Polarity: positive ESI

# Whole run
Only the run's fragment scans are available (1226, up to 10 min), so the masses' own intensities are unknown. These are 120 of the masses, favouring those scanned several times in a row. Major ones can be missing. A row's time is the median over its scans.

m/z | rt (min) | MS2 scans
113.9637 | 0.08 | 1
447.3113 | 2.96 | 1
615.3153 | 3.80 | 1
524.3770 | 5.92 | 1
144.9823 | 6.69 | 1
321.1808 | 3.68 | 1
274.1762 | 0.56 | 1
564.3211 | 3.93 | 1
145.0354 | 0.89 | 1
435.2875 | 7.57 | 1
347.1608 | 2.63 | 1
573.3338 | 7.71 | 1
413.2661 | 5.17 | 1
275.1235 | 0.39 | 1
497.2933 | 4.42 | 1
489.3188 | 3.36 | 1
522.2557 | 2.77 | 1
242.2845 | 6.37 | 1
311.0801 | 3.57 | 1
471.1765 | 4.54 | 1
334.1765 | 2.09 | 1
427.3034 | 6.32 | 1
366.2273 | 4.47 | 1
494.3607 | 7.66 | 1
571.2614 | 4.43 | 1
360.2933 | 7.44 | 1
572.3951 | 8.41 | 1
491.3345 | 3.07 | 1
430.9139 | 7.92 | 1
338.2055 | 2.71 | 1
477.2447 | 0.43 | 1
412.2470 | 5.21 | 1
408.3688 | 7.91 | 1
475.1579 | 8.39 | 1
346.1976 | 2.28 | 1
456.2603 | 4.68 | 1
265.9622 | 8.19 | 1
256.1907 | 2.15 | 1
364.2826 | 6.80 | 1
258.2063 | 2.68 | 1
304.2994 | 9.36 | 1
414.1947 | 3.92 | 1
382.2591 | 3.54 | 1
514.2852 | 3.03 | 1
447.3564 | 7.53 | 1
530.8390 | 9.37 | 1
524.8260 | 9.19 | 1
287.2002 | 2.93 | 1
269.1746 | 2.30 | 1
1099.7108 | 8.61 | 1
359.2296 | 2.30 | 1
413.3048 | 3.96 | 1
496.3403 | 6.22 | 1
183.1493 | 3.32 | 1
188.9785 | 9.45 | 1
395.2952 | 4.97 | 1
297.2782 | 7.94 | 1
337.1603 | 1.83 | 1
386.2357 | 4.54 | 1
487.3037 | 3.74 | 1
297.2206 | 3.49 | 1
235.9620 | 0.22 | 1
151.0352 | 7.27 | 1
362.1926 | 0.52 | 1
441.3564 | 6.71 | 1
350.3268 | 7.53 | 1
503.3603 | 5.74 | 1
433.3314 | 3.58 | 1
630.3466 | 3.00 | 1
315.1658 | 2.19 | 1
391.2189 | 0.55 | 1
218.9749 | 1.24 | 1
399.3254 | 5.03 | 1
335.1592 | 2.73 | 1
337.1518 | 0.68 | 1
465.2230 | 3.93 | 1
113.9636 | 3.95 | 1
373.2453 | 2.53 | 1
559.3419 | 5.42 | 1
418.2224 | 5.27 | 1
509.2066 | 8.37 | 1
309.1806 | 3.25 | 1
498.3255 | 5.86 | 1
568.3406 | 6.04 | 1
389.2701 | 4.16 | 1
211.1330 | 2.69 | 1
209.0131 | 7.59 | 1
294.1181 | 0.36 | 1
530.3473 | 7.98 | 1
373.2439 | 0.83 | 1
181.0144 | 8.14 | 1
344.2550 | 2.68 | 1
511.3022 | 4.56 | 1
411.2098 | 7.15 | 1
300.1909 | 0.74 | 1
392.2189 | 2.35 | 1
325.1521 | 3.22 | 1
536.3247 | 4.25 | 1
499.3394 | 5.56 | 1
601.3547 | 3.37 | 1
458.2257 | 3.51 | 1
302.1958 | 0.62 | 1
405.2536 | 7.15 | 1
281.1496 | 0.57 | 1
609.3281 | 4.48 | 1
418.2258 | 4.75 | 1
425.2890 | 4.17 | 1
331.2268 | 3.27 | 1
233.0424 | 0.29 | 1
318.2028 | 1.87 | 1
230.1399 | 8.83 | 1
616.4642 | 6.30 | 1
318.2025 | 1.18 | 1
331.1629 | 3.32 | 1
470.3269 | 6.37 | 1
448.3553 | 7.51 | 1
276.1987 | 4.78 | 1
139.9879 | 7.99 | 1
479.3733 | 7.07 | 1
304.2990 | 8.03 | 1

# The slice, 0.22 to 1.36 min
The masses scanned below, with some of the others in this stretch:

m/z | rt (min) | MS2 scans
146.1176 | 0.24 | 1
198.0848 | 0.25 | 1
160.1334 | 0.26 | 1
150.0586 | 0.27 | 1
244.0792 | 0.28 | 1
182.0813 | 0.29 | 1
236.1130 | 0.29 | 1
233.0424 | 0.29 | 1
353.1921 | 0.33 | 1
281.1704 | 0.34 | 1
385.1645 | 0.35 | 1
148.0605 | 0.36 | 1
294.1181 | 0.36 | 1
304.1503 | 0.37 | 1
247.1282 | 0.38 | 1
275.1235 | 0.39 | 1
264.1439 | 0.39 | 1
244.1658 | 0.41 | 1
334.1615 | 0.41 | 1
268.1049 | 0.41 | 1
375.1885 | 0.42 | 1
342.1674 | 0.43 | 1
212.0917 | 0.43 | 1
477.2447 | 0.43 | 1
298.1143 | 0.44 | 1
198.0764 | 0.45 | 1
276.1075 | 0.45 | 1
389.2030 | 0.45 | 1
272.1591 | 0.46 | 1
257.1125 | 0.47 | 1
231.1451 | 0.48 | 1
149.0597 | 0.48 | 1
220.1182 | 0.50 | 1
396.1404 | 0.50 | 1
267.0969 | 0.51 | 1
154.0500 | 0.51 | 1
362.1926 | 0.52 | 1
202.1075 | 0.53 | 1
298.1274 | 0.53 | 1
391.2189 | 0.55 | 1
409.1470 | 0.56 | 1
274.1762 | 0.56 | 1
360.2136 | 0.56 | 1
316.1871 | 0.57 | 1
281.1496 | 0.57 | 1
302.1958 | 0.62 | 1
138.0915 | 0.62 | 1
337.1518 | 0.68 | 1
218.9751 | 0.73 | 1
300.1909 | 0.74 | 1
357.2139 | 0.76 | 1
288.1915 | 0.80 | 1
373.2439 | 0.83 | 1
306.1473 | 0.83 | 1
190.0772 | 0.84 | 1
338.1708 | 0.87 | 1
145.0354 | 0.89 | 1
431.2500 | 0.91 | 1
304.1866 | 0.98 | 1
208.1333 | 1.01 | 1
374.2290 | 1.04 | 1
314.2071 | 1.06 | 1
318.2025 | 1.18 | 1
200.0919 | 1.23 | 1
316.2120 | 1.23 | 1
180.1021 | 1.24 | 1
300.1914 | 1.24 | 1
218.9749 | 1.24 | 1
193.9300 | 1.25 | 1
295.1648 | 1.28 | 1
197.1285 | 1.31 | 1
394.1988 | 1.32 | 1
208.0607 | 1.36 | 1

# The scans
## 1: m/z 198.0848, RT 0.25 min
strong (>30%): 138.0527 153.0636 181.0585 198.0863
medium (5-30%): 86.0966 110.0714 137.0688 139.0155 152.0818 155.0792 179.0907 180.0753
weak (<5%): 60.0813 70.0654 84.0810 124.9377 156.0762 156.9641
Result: C6H13N3O3, [M+Na]+: Citrulline or an isomer (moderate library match). NC(=O)NCCCC(N)C(=O)O.
Annotated peaks: 137.0688: C5H10N2NaO+ loss of CH3NO2; 138.0527: C5H9NNaO2+ loss of CH4N2O; 153.0636: C5H10N2NaO2+ loss of CH3NO; 155.0792: C5H12N2NaO2+ loss of HNCO; 180.0753: C6H11N3NaO2+ loss of H2O; 181.0585: C6H10N2NaO3+ loss of NH3; 198.0863: precursor

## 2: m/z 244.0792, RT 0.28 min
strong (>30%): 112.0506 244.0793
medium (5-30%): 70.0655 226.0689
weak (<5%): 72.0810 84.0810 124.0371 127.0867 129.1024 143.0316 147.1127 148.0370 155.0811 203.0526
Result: C8H15NNaO6+; most likely C8H15NO6 as [M+Na]+. No structure assigned. Likely class: Organooxygen compounds.
Annotated peaks: 70.0655: C4H8N+ loss of C4H7NaO6; 84.0810: C5H10N+ loss of C3H5NaO6; 143.0316: C4H8NaO4+ loss of C4H7NO2; 203.0526: C6H12NaO6+ loss of C2H3N; 226.0689: C8H13NNaO5+ loss of H2O; 244.0793: precursor
Possible structures for C8H15NO6 [M+Na]+ (probability): N-acetylglucosamine, CC(=O)NC1C(O)OC(CO)C(O)C1O (0.48); N-Acetyl-D-Mannosamine, CC(=O)NC(C=O)C(O)C(O)C(O)CO (0.07); CN(C=O)C1C(O)OC(CO)C(O)C1O (0.07); not listed (0.38)

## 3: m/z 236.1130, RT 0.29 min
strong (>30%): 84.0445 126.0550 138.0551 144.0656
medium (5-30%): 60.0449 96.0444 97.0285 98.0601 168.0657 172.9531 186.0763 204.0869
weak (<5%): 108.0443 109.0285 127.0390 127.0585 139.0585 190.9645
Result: The ion is C9H18NO6+.
Annotated peaks: 60.0449: C2H6NO+ loss of C7H12O5; 84.0445: C4H6NO+ loss of C5H12O5; 96.0444: C5H6NO+; 97.0285: C5H5O2+; 98.0601: C5H8NO+ loss of C4H10O5; 126.0550: C6H8NO2+; 127.0390: C6H7O3+; 138.0551: C7H8NO2+; 144.0656: C6H10NO3+ loss of C3H8O3; 168.0657: C8H10NO3+; 186.0763: C8H12NO4+; 204.0869: C8H14NO5+ loss of CH4O

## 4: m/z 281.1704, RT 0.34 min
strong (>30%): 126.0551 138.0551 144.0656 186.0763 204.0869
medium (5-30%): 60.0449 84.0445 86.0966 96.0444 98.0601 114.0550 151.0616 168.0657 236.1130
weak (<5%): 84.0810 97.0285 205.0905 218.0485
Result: C11H25N2O6+; most likely C11H21NO6 as [M+NH4]+. No structure assigned. Likely class: Organooxygen compounds.
Annotated peaks: 60.0449: C2H6NO+; 84.0445: C4H6NO+; 84.0810: C5H10N+ loss of C6H15NO6; 86.0966: C5H12N+ loss of C6H13NO6; 96.0444: C5H6NO+; 97.0285: C5H5O2+; 98.0601: C5H8NO+; 114.0550: C5H8NO2+; 126.0551: C6H8NO2+; 138.0551: C7H8NO2+; 144.0656: C6H10NO3+; 168.0657: C8H10NO3+; 186.0763: C8H12NO4+; 204.0869: C8H14NO5+; 236.1130: C9H18NO6+ loss of C2H7N
Possible structures for C11H21NO6 [M+NH4]+ (probability): CC(=O)NC1C(OC(C)C)OC(CO)C(O)C1O (0.41); CCCOC1OC(CO)C(O)C(O)C1NC(C)=O (0.26); not listed (0.33)

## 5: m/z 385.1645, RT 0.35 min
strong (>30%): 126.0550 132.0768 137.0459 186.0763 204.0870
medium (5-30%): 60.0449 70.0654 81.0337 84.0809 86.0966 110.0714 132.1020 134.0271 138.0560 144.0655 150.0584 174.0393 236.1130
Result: Small ions: 144.0655 C6H10NO3+, 138.0560 C7H8NO2+, 137.0459 C5H5N4O+, 132.1020 C6H14NO2+, 110.0714 C5H8N3+, 86.0966 C5H12N+, 84.0809 C5H10N+, 81.0337 C5H5O+, 70.0654 C4H8N+, 60.0449 C2H6NO+. Commonly read as 110.0714 (histidine immonium), 86.0966 (leucine or isoleucine immonium), 70.0654 (proline immonium), though other structures fit.

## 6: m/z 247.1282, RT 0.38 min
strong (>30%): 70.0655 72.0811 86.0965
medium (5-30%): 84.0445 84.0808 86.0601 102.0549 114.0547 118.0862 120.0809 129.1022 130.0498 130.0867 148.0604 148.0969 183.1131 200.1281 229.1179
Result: C10H19N2O5+; most likely C10H18N2O5 as [M+H]+. No structure assigned. Likely class: Carboxylic acids and derivatives.
Annotated peaks: 70.0655: C4H8N+ loss of C6H11NO5; 72.0811: C4H10N+ loss of C6H9NO5; 84.0445: C4H6NO+ loss of C6H13NO4; 84.0808: C5H10N+ loss of C5H9NO5; 86.0601: C4H8NO+ loss of C6H11NO4; 86.0965: C5H12N+ loss of C5H7NO5; 102.0549: C4H8NO2+ loss of C6H11NO3; 114.0547: C5H8NO2+ loss of C5H11NO3; 118.0862: C5H12NO2+ loss of C5H7NO3; 120.0809: C8H10N+; 129.1022: C6H13N2O+ loss of C4H6O4; 130.0498: C5H8NO3+ loss of C5H11NO2; 130.0867: C6H12NO2+ loss of C4H7NO3; 148.0604: C5H10NO4+ loss of C5H9NO; 148.0969: C6H14NO3+ loss of C4H5NO2; 183.1131: C9H15N2O2+ loss of CH2O2 + H2O; 229.1179: C10H17N2O4+ loss of H2O

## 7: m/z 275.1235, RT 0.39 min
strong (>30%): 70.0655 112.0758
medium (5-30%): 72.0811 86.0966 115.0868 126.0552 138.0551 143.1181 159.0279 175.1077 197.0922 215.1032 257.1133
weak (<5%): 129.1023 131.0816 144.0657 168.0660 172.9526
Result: C11H19N2O6+; most likely C11H18N2O6 as [M+H]+. No structure assigned. Likely class: Carboxylic acids and derivatives.
Annotated peaks: 70.0655: C4H8N+; 72.0811: C4H10N+; 86.0966: C5H12N+ loss of C6H7NO6; 112.0758: C6H10NO+ loss of C5H9NO5; 115.0868: C5H11N2O+ loss of C6H8O5; 126.0552: C6H8NO2+ loss of C5H11NO4; 129.1023: C6H13N2O+ loss of C5H6O5; 131.0816: C5H11N2O2+ loss of C6H8O4; 138.0551: C7H8NO2+ loss of C4H11NO4; 143.1181: C7H15N2O+ loss of C4H4O5; 144.0657: C6H10NO3+ loss of C5H9NO3; 175.1077: C7H15N2O3+ loss of C4H4O3; 197.0922: C9H13N2O3+ loss of C2H6O3; 215.1032: C9H15N2O4+ loss of C2H4O2; 257.1133: C11H17N2O5+ loss of H2O
Possible structures for C11H18N2O6 [M+H]+ (probability): CC(=O)NCCCC(NC(=O)CCC(=O)O)C(=O)O (in silico) (0.09); CC(=O)NC(CCCNC(=O)CCC(=O)O)C(=O)O (in silico) (0.06); not listed (0.85)

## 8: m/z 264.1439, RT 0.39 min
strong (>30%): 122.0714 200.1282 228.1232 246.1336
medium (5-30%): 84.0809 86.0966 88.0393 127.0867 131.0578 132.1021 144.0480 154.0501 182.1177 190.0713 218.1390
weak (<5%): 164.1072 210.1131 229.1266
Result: C11H22NO6+; most likely C11H21NO6 as [M+H]+. No structure assigned.
Annotated peaks: 84.0809: C5H10N+ loss of C6H12O6; 86.0966: C5H12N+ loss of C6H10O6; 88.0393: C3H6NO2+ loss of C8H16O4; 132.1021: C6H14NO2+ loss of C5H8O4; 164.1072: C10H14NO+; 182.1177: C10H16NO2+; 190.0713: C7H12NO5+ loss of C4H10O; 200.1282: C10H18NO3+ loss of CH2O2 + H2O; 210.1131: C11H16NO3+ loss of 3 H2O; 218.1390: C10H20NO4+ loss of CH2O2; 228.1232: C11H18NO4+ loss of 2 H2O; 246.1336: C11H20NO5+ loss of H2O
Possible structures for C11H21NO6 [M+H]+ (probability): CC(C)CC(NCC(=O)C(O)C(O)CO)C(=O)O (0.19); CC(C)CC(NCC1(O)OCC(O)C1O)C(=O)O (in silico) (0.06); not listed (0.75)

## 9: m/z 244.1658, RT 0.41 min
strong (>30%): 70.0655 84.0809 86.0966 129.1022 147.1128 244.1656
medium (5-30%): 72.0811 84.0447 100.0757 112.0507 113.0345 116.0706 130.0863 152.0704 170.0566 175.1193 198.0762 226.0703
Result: C11H22N3O3+; most likely C11H21N3O3 as [M+H]+. No structure assigned.
Annotated peaks: 70.0655: C4H8N+ loss of C7H14N2O3; 72.0811: C4H10N+ loss of C7H12N2O3; 84.0447: C4H6NO+ loss of C7H16N2O2; 84.0809: C5H10N+ loss of C6H12N2O3; 86.0966: C5H12N+ loss of C6H10N2O3; 100.0757: C5H10NO+ loss of C6H12N2O2; 112.0507: C4H6N3O+ loss of C7H16O2; 113.0345: C4H5N2O2+ loss of C7H17NO; 116.0706: C5H10NO2+ loss of C6H12N2O; 129.1022: C6H13N2O+ loss of C5H9NO2; 130.0863: C6H12NO2+ loss of C5H10N2O; 147.1128: C6H15N2O2+ loss of C5H7NO; 152.0704: C8H10NO2+; 244.1656: precursor
Possible structures for C11H21N3O3 [M+H]+ (probability): prolyllysine, NCCCCC(NC(=O)C1CCCN1)C(=O)O (0.27); Lysylproline, NCCCCC(N)C(=O)N1CCCC1C(=O)O (0.03); not listed (0.70)

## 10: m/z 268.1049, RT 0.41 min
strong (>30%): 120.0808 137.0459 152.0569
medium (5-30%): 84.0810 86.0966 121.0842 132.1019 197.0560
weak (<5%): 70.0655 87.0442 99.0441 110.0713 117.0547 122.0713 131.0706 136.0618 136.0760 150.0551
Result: C10H14N5O4+; most likely C10H13N5O4 as [M+H]+. No structure assigned. Likely class: Purine nucleosides.
Annotated peaks: 70.0655: C4H8N+ loss of C6H6N4O4; 84.0810: C5H10N+ loss of C5H4N4O4; 110.0713: C5H8N3+ loss of C5H6N2O4; 117.0547: C5H9O3+ loss of C5H5N5O; 120.0808: C8H10N+ loss of C2H4N4O4; 136.0618: C5H6N5+ loss of C5H8O4; 137.0459: C5H5N4O+ loss of C5H9NO3; 150.0551: C8H8NO2+ loss of C2H6N4O2; 152.0569: C5H6N5O+ loss of C5H8O3; 197.0560: C8H9N2O4+ loss of C2H5N3
Possible structures for C10H13N5O4 [M+H]+ (probability): 2'-Deoxyguanosine, N=c1nc(O)c2ncn(C3CC(O)C(CO)O3)c2[nH]1 (0.34); not listed (0.66)

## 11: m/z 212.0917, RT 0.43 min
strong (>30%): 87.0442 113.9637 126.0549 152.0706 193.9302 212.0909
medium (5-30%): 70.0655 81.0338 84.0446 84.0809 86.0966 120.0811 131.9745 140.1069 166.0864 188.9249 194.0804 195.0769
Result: The ion is C10H14NO4+.
Annotated peaks: 70.0655: C4H8N+ loss of C6H6O4; 81.0338: C5H5O+ loss of C5H9NO3; 84.0446: C4H6NO+ loss of C6H8O3; 84.0809: C5H10N+ loss of C5H4O4; 87.0442: C4H7O2+ loss of C6H7NO2; 120.0811: C8H10N+ loss of C2H4O4; 126.0549: C6H8NO2+ loss of C4H6O2; 140.1069: C8H14NO+ loss of C2O3; 152.0706: C8H10NO2+ loss of C2H4O2; 166.0864: C9H12NO2+ loss of CH2O2; 194.0804: C10H12NO3+ loss of H2O; 212.0909: precursor

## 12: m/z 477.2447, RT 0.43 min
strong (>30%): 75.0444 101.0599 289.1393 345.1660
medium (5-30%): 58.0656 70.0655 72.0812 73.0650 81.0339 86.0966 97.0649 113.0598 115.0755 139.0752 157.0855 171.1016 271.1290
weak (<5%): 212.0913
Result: Formula candidates: C21H37N2O10+, score 0.50. Under C21H37N2O10+: fragment formulas: 345.1660 C15H25N2O7+, 289.1393 C12H21N2O6+, 271.1290 C12H19N2O5+, 212.0913 C10H14NO4+, 171.1016 C9H15O3+, 157.0855 C8H13O3+, 139.0752 C8H11O2+, 115.0755 C6H11O2+, 113.0598 C6H9O2+, 101.0599 C5H9O2+, 97.0649 C6H9O+, 86.0966 C5H12N+, 81.0339 C5H5O+, 75.0444 C3H7O2+, 73.0650 C4H9O+, 72.0812 C4H10N+, 70.0655 C4H8N+, 58.0656 C3H8N+.

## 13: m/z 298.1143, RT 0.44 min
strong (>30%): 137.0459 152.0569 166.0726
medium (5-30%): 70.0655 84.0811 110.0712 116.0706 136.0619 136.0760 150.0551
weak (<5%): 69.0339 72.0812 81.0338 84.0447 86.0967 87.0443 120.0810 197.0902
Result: Ion formula probably C11H16N5O5+.
Annotated peaks: 70.0655: C4H8N+; 81.0338: C5H5O+; 84.0447: C4H6NO+; 84.0811: C5H10N+; 86.0967: C5H12N+; 87.0443: C4H7O2+; 110.0712: C5H8N3+ loss of C6H8N2O5; 116.0706: C5H10NO2+ loss of C6H6N4O3; 136.0619: C5H6N5+ loss of C6H10O5; 136.0760: C8H10NO+ loss of C3H6N4O4; 137.0459: C5H5N4O+ loss of C6H11NO4; 150.0551: C8H8NO2+ loss of C3H8N4O3; 152.0569: C5H6N5O+ loss of C6H10O4; 166.0726: C6H8N5O+ loss of C5H8O4

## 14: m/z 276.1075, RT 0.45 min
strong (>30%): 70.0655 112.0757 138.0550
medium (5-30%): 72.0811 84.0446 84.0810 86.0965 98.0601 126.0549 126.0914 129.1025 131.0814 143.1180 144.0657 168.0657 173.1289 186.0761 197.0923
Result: The ion is C11H18NO7+.
Annotated peaks: 70.0655: C4H8N+; 72.0811: C4H10N+; 84.0446: C4H6NO+ loss of C7H12O6; 84.0810: C5H10N+ loss of C6H8O7; 86.0965: C5H12N+ loss of C6H6O7; 98.0601: C5H8NO+ loss of C6H10O6; 112.0757: C6H10NO+ loss of C5H8O6; 126.0549: C6H8NO2+ loss of C5H10O5; 126.0914: C7H12NO+ loss of C4H6O6; 138.0550: C7H8NO2+ loss of C4H10O5; 144.0657: C6H10NO3+ loss of C5H8O4; 168.0657: C8H10NO3+ loss of C3H8O4; 186.0761: C8H12NO4+ loss of C3H6O3
Possible structures (probability): N-Acetylmuramic Acid, CC(=O)NC1C(O)OC(CO)C(O)C1OC(C)C(=O)O as [M+H-H2O]+ (0.33); CC(O)=NC1C2OCC(O2)C(O)C1OC(C)C(=O)O as [M+H]+ (0.26); C=CC(=O)N(C(C)=O)C1C(O)OC(CO)C(O)C1O as [M+H]+ (0.21); not listed (0.20)

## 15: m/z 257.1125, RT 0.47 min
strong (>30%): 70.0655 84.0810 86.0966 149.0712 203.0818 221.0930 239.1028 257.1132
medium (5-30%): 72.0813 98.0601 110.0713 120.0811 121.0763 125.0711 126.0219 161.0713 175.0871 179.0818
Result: C11H17N2O5+; most likely C11H16N2O5 as [M+H]+. No structure assigned.
Annotated peaks: 70.0655: C4H8N+ loss of C7H9NO5; 72.0813: C4H10N+ loss of C7H7NO5; 84.0810: C5H10N+ loss of C6H7NO5; 86.0966: C5H12N+ loss of C6H5NO5; 98.0601: C5H8NO+ loss of C6H9NO4; 120.0811: C8H10N+ loss of C3H7NO5; 121.0763: C7H9N2+ loss of C4H8O5; 125.0711: C6H9N2O+ loss of C5H8O4; 149.0712: C8H9N2O+ loss of C3H8O4; 161.0713: C9H9N2O+; 175.0871: C10H11N2O+; 179.0818: C9H11N2O2+ loss of C2H6O3; 203.0818: C11H11N2O2+ loss of 3 H2O; 221.0930: C11H13N2O3+ loss of 2 H2O; 239.1028: C11H15N2O4+ loss of H2O; 257.1132: precursor

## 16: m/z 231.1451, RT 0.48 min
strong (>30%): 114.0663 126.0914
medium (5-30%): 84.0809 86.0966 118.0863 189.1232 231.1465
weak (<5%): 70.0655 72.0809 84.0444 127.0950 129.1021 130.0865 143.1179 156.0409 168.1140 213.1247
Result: C9H19N4O3+; most likely C9H18N4O3 as [M+H]+. No structure assigned. Likely class: Carboxylic acids and derivatives.
Annotated peaks: 70.0655: C4H8N+ loss of C5H11N3O3; 84.0809: C5H10N+ loss of C4H9N3O3; 86.0966: C5H12N+ loss of C4H7N3O3; 114.0663: C4H8N3O+ loss of C5H11NO2; 118.0863: C5H12NO2+ loss of C4H7N3O; 126.0914: C7H12NO+ loss of C2H7N3O2; 129.1021: C6H13N2O+ loss of C3H6N2O2; 130.0865: C6H12NO2+ loss of C3H7N3O; 189.1232: C8H17N2O3+ loss of CH2N2; 231.1465: precursor
Possible structures for C9H18N4O3 [M+H]+ (probability): CC(C)C(NC(=O)CN(C)C(=N)N)C(=O)O (0.11); 2-acetamido-6-(diaminomethylideneamino)hexanoic acid, CC(=O)NC(CCCCN=C(N)N)C(=O)O (0.07); CC(NC(=N)N)C(=O)NC(C(=O)O)C(C)C (in silico) (0.03); not listed (0.79)

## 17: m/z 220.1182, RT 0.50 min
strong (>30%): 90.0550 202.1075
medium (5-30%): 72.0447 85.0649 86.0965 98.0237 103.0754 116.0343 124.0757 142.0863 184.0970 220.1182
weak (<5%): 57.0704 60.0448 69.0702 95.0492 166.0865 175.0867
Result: [M+H]+, C9H17NO5, CC(C)(CO)C(O)C(=O)NCCC(=O)O, pantothenic acid [level 2]. Class: Organic oxygen compounds > Organooxygen compounds.
Annotated peaks: 57.0704: C4H9+ loss of C5H9NO5; 69.0702: C5H9+ loss of C4H9NO5; 72.0447: C3H6NO+ loss of C6H12O4; 85.0649: C5H9O+ loss of C4H9NO4; 86.0965: C5H12N+ loss of C4H6O5; 90.0550: C3H8NO2+ loss of C6H10O3; 95.0492: C6H7O+; 98.0237: C4H4NO2+; 103.0754: C5H11O2+ (piece *C(O)C(C)(C)CO); 116.0343: C4H6NO3+ (piece *C(=O)NCCC(=O)O); 124.0757: C7H10NO+; 142.0863: C7H12NO2+ loss of C2H6O3; 166.0865: C9H12NO2+ loss of 3 H2O; 184.0970: C9H14NO3+ loss of 2 H2O; 202.1075: C9H16NO4+ loss of H2O; 220.1182: precursor

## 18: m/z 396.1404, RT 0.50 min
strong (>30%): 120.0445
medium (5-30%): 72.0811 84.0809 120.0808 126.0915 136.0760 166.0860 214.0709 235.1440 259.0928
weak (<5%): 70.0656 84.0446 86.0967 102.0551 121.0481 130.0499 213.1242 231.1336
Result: Formula candidates: C17H22N3O8+, score 0.62. If right, neutral C17H21N3O8, [M+H]+. Under C17H22N3O8+: assigned ions: 259.0928 C10H15N2O6+, 235.1440 C13H19N2O2+, 214.0709 C9H12NO5+, 166.0860 C9H12NO2+, 136.0760 C8H10NO+, 126.0915 C7H12NO+, 120.0808 C8H10N+, 120.0445 C7H6NO+, 84.0809 C5H10N+, 72.0811 C4H10N+.

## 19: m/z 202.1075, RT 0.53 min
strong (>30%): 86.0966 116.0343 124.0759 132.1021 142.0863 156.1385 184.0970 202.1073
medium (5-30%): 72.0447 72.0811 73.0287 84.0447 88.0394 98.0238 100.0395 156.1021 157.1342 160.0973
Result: Comes out with scan 17, and together they fit one molecule, C9H17NO5, as [M+H]+ there and [M+H-H2O]+ here. So this ion is probably C9H16NO4+.
Annotated peaks: 72.0447: C3H6NO+ loss of C6H10O3; 72.0811: C4H10N+ loss of C5H6O4; 73.0287: C3H5O2+ loss of C6H11NO2; 84.0447: C4H6NO+ loss of C5H10O3; 86.0966: C5H12N+ loss of C4H4O4; 88.0394: C3H6NO2+ loss of C6H10O2; 98.0238: C4H4NO2+ loss of C5H12O2; 100.0395: C4H6NO2+ loss of C5H10O2; 116.0343: C4H6NO3+ loss of C5H10O; 124.0759: C7H10NO+ loss of C2H6O3; 132.1021: C6H14NO2+ loss of C3H2O2; 142.0863: C7H12NO2+ loss of C2H4O2; 156.1021: C8H14NO2+ loss of CH2O2; 160.0973: C7H14NO3+ loss of C2H2O; 184.0970: C9H14NO3+ loss of H2O; 202.1073: precursor

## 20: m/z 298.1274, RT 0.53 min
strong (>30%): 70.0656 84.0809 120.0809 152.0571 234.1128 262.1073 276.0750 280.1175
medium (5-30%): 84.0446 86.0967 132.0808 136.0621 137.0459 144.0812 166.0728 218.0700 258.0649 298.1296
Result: C14H20NO6+; most likely C14H19NO6 as [M+H]+. No structure assigned. A better scan would help confirm this.
Annotated peaks: 70.0656: C4H8N+; 84.0446: C4H6NO+; 84.0809: C5H10N+; 86.0967: C5H12N+; 120.0809: C8H10N+ loss of C6H10O6; 132.0808: C9H10N+ loss of C5H10O6; 144.0812: C10H10N+ loss of C4H10O6; 234.1128: C13H16NO3+ loss of CH2O2 + H2O; 262.1073: C14H16NO4+ loss of 2 H2O; 280.1175: C14H18NO5+ loss of H2O; 298.1296: precursor
Possible structures for C14H19NO6 [M+H]+ (probability): O=C(O)C(Cc1ccccc1)NCC(=O)C(O)C(O)CO (0.14); O=C(O)C(Cc1ccccc1)NCC1(O)OCC(O)C1O (0.11); not listed (0.75)

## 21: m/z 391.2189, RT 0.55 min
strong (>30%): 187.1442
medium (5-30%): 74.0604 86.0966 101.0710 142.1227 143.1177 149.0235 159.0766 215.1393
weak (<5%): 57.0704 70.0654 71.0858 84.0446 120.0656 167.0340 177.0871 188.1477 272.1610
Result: C16H31N4O7+; most likely C16H30N4O7 as [M+H]+. No structure assigned.
Annotated peaks: 71.0858: C5H11+; 74.0604: C3H8NO+; 86.0966: C5H12N+; 101.0710: C4H9N2O+; 142.1227: C8H16NO+; 143.1177: C7H15N2O+; 149.0235: C8H5O3+; 159.0766: C6H11N2O3+; 177.0871: C6H13N2O4+; 187.1442: C9H19N2O2+; 215.1393: C10H19N2O3+ loss of C6H12N2O4

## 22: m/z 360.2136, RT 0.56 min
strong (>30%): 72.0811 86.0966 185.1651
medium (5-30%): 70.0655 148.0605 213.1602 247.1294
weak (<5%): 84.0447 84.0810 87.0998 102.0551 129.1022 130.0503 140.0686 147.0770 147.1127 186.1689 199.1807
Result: C16H30N3O6+; most likely C16H29N3O6 as [M+H]+. No structure assigned.
Annotated peaks: 70.0655: C4H8N+; 72.0811: C4H10N+; 84.0810: C5H10N+; 86.0966: C5H12N+; 129.1022: C6H13N2O+; 148.0605: C5H10NO4+; 185.1651: C10H21N2O+ loss of C6H9NO5; 199.1807: C11H23N2O+ loss of C5H7NO5; 213.1602: C11H21N2O2+ loss of C5H9NO4; 247.1294: C10H19N2O5+ loss of C6H11NO
Possible structures for C16H29N3O6 [M+H]+ (probability): Ile-Val-Glu, CCC(C)C(N)C(=O)NC(C(=O)NC(CCC(=O)O)C(=O)O)C(C)C (0.48); Leu-Val-Glu, CC(C)CC(N)C(=O)NC(C(=O)NC(CCC(=O)O)C(=O)O)C(C)C (0.06); Val-Ile-Glu, CCC(C)C(NC(=O)C(N)C(C)C)C(=O)NC(CCC(=O)O)C(=O)O (0.04); not listed (0.42)

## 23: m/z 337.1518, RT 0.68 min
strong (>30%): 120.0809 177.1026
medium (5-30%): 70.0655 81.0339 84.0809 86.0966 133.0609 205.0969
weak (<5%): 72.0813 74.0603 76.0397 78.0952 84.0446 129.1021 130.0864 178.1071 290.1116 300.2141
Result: C15H21N4O5+; most likely C15H20N4O5 as [M+H]+. No structure assigned. Likely class: Polypeptides.
Annotated peaks: 70.0655: C4H8N+; 72.0813: C4H10N+; 74.0603: C3H8NO+; 76.0397: C2H6NO2+; 81.0339: C5H5O+; 84.0809: C5H10N+; 86.0966: C5H12N+; 120.0809: C8H10N+; 129.1021: C6H13N2O+; 130.0864: C6H12NO2+; 133.0609: C4H9N2O3+; 177.1026: C10H13N2O+ loss of C5H8N2O4; 205.0969: C11H13N2O2+ loss of C4H8N2O3

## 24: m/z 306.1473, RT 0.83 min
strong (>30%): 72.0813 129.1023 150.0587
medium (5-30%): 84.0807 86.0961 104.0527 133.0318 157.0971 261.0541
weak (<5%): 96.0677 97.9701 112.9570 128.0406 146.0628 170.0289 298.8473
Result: C12H24N3O4S+; most likely C12H23N3O4S as [M+H]+. No structure assigned. Likely class: Carboxylic acids and derivatives.
Annotated peaks: 72.0813: C4H10N+; 84.0807: C5H10N+; 86.0961: C5H12N+; 104.0527: C4H10NS+; 129.1023: C6H13N2O+ loss of C6H11NO3S; 133.0318: C5H9O2S+ loss of C7H15N3O2; 146.0628: C6H12NOS+ loss of C6H12N2O3; 150.0587: C5H12NO2S+ loss of C7H12N2O2; 157.0971: C7H13N2O2+ loss of C5H11NO2S
Possible structures for C12H23N3O4S [M+H]+ (probability): Val-Gly-Met, CSCCC(NC(=O)CNC(=O)C(N)C(C)C)C(=O)O (0.23); Gly-Val-Met, CSCCC(NC(=O)C(NC(=O)CN)C(C)C)C(=O)O (0.10); not listed (0.67)

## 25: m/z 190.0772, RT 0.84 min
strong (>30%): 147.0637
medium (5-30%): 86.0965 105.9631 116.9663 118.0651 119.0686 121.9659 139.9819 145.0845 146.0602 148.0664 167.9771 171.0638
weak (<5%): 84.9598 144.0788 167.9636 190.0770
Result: Reads as siloxane background ion.

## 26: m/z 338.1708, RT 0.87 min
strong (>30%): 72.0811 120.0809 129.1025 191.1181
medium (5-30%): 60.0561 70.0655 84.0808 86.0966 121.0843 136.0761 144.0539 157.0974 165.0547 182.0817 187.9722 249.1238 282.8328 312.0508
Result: C16H24N3O5+; most likely C16H23N3O5 as [M+H]+. No structure assigned.
Annotated peaks: 70.0655: C4H8N+; 72.0811: C4H10N+; 84.0808: C5H10N+; 86.0966: C5H12N+; 120.0809: C8H10N+; 129.1025: C6H13N2O+; 136.0761: C8H10NO+; 157.0974: C7H13N2O2+ loss of C9H11NO3; 165.0547: C9H9O3+ loss of C7H15N3O2; 182.0817: C9H12NO3+ loss of C7H12N2O2; 191.1181: C11H15N2O+ loss of C5H9NO4; 249.1238: C13H17N2O3+ loss of C3H7NO2
Possible structures for C16H23N3O5 [M+H]+ (probability): Ala-Phe-Thr, CC(N)C(=O)NC(Cc1ccccc1)C(=O)NC(C(=O)O)C(C)O (0.10); not listed (0.90)

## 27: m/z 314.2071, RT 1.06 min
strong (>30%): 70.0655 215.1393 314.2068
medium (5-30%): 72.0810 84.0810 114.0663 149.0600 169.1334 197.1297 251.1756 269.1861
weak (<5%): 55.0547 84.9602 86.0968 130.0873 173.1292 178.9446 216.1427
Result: C15H28N3O4+; most likely C15H27N3O4 as [M+H]+. No structure assigned.
Annotated peaks: 70.0655: C4H8N+; 72.0810: C4H10N+; 84.0810: C5H10N+; 114.0663: C4H8N3O+; 149.0600: C9H9O2+; 169.1334: C9H17N2O+ loss of C6H11NO3; 197.1297: C10H17N2O2+ loss of C5H11NO2; 215.1393: C10H19N2O3+ loss of C5H9NO; 251.1756: C14H23N2O2+ loss of CH5NO2; 269.1861: C14H25N2O3+ loss of CH3NO; 314.2068: precursor

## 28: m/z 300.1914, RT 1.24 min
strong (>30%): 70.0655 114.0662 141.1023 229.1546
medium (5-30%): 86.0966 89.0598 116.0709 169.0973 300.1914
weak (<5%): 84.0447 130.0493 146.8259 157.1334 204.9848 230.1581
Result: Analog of diprotin A (CCC(C)C(N)C(=O)N1CCCC1C(=O)NC(C(=O)O)C(C)CC); mass difference -42.0470, -C3H6. Formula C14H25N3O4, [M+H]+. The link is tentative.
Annotated peaks: 70.0655: C4H8N+; 84.0447: C4H6NO+; 86.0966: C5H12N+; 141.1023: C7H13N2O+ loss of C7H13NO3; 169.0973: C8H13N2O2+ loss of C6H13NO2; 229.1546: C11H21N2O3+ loss of C3H5NO; 300.1914: precursor

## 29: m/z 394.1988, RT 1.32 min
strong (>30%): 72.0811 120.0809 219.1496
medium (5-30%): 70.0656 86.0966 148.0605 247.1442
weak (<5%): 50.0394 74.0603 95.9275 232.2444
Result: C19H28N3O6+; most likely C19H27N3O6 as [M+H]+. No structure assigned.
Annotated peaks: 70.0656: C4H8N+; 72.0811: C4H10N+; 74.0603: C3H8NO+; 86.0966: C5H12N+; 120.0809: C8H10N+; 148.0605: C5H10NO4+; 219.1496: C13H19N2O+ loss of C6H9NO5; 247.1442: C14H19N2O2+ loss of C5H9NO4
Possible structures for C19H27N3O6 [M+H]+ (probability): Phe-Val-Glu, CC(C)C(NC(=O)C(N)Cc1ccccc1)C(=O)NC(CCC(=O)O)C(=O)O (0.23); Val-Phe-Glu, CC(C)C(N)C(=O)NC(Cc1ccccc1)C(=O)NC(CCC(=O)O)C(=O)O (0.05); not listed (0.72)

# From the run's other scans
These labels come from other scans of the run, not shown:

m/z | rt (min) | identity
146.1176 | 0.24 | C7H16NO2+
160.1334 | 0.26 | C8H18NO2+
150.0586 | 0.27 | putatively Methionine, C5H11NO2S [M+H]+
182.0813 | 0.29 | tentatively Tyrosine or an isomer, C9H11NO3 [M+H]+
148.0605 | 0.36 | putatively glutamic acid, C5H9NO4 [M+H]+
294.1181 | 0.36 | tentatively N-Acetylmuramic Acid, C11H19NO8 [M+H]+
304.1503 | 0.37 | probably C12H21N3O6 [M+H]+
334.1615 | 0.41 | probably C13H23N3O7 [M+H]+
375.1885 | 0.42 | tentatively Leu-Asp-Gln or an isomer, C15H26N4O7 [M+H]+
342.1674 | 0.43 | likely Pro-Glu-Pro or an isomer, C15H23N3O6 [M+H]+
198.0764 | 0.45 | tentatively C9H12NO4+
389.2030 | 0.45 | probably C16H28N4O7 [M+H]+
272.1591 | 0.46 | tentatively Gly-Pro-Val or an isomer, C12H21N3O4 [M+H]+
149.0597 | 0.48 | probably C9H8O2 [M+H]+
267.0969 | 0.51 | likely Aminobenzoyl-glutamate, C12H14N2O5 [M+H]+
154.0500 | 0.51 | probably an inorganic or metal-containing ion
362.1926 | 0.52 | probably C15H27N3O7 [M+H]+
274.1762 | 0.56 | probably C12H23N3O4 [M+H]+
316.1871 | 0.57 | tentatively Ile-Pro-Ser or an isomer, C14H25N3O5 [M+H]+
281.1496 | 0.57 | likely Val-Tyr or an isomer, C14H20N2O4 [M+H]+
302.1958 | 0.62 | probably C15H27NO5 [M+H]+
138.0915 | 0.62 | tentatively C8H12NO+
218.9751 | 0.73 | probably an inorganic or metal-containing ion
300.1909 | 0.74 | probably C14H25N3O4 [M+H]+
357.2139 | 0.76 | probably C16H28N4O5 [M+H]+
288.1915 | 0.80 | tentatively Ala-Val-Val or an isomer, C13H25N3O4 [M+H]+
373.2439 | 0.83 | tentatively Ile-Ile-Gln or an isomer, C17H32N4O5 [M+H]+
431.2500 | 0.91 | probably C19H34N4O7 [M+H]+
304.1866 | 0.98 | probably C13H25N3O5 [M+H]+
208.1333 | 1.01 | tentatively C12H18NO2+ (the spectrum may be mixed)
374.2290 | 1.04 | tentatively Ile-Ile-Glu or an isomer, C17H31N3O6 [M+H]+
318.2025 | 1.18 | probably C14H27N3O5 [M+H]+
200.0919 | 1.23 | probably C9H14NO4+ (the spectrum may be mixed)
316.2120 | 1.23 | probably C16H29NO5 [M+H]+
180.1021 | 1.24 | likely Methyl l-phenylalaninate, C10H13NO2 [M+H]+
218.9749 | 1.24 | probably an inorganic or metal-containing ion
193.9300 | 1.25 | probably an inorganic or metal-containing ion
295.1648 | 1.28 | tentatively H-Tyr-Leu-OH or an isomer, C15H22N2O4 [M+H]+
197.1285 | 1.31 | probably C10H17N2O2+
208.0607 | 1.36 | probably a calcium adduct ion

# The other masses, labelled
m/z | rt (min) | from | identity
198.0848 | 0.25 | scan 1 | tentatively Citrulline or an isomer, C6H13N3O3 [M+Na]+
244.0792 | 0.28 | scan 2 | probably C8H15NO6 [M+Na]+
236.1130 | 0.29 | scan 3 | C9H18NO6+
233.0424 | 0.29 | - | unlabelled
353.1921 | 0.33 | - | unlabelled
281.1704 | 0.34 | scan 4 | probably C11H21NO6 [M+NH4]+
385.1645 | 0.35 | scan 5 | unlabelled
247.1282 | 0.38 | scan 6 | probably C10H18N2O5 [M+H]+
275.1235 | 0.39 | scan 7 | probably C11H18N2O6 [M+H]+
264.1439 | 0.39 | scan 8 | probably C11H21NO6 [M+H]+
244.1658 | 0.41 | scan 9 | probably C11H21N3O3 [M+H]+
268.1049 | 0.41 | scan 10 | probably C10H13N5O4 [M+H]+
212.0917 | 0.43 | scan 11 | C10H14NO4+
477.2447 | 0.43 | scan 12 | unlabelled
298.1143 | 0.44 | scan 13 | tentatively C11H16N5O5+
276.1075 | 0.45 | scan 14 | C11H18NO7+
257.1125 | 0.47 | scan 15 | probably C11H16N2O5 [M+H]+
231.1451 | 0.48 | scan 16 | probably C9H18N4O3 [M+H]+
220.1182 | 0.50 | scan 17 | putatively pantothenic acid, C9H17NO5 [M+H]+
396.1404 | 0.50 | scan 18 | unlabelled
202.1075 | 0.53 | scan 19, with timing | probably [M+H-H2O]+ of the molecule that gives 220.1182 (putatively pantothenic acid)
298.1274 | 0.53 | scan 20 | probably C14H19NO6 [M+H]+
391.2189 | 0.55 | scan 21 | probably C16H30N4O7 [M+H]+
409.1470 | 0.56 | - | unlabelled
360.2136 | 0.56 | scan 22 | probably C16H29N3O6 [M+H]+
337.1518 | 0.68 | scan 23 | probably C15H20N4O5 [M+H]+
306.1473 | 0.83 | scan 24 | probably C12H23N3O4S [M+H]+
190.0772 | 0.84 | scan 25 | probably a siloxane background ion
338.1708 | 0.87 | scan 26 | probably C16H23N3O5 [M+H]+
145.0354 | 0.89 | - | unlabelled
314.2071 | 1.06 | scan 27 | probably C15H27N3O4 [M+H]+
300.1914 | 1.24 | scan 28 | probably C14H25N3O4 [M+H]+
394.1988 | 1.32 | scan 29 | probably C19H27N3O6 [M+H]+

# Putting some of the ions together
- At 0.50 min, 2 masses probably come from one molecule, putatively pantothenic acid (C9H17NO5): 220.1182 [M+H]+ and 202.1075 [M+H-H2O]+.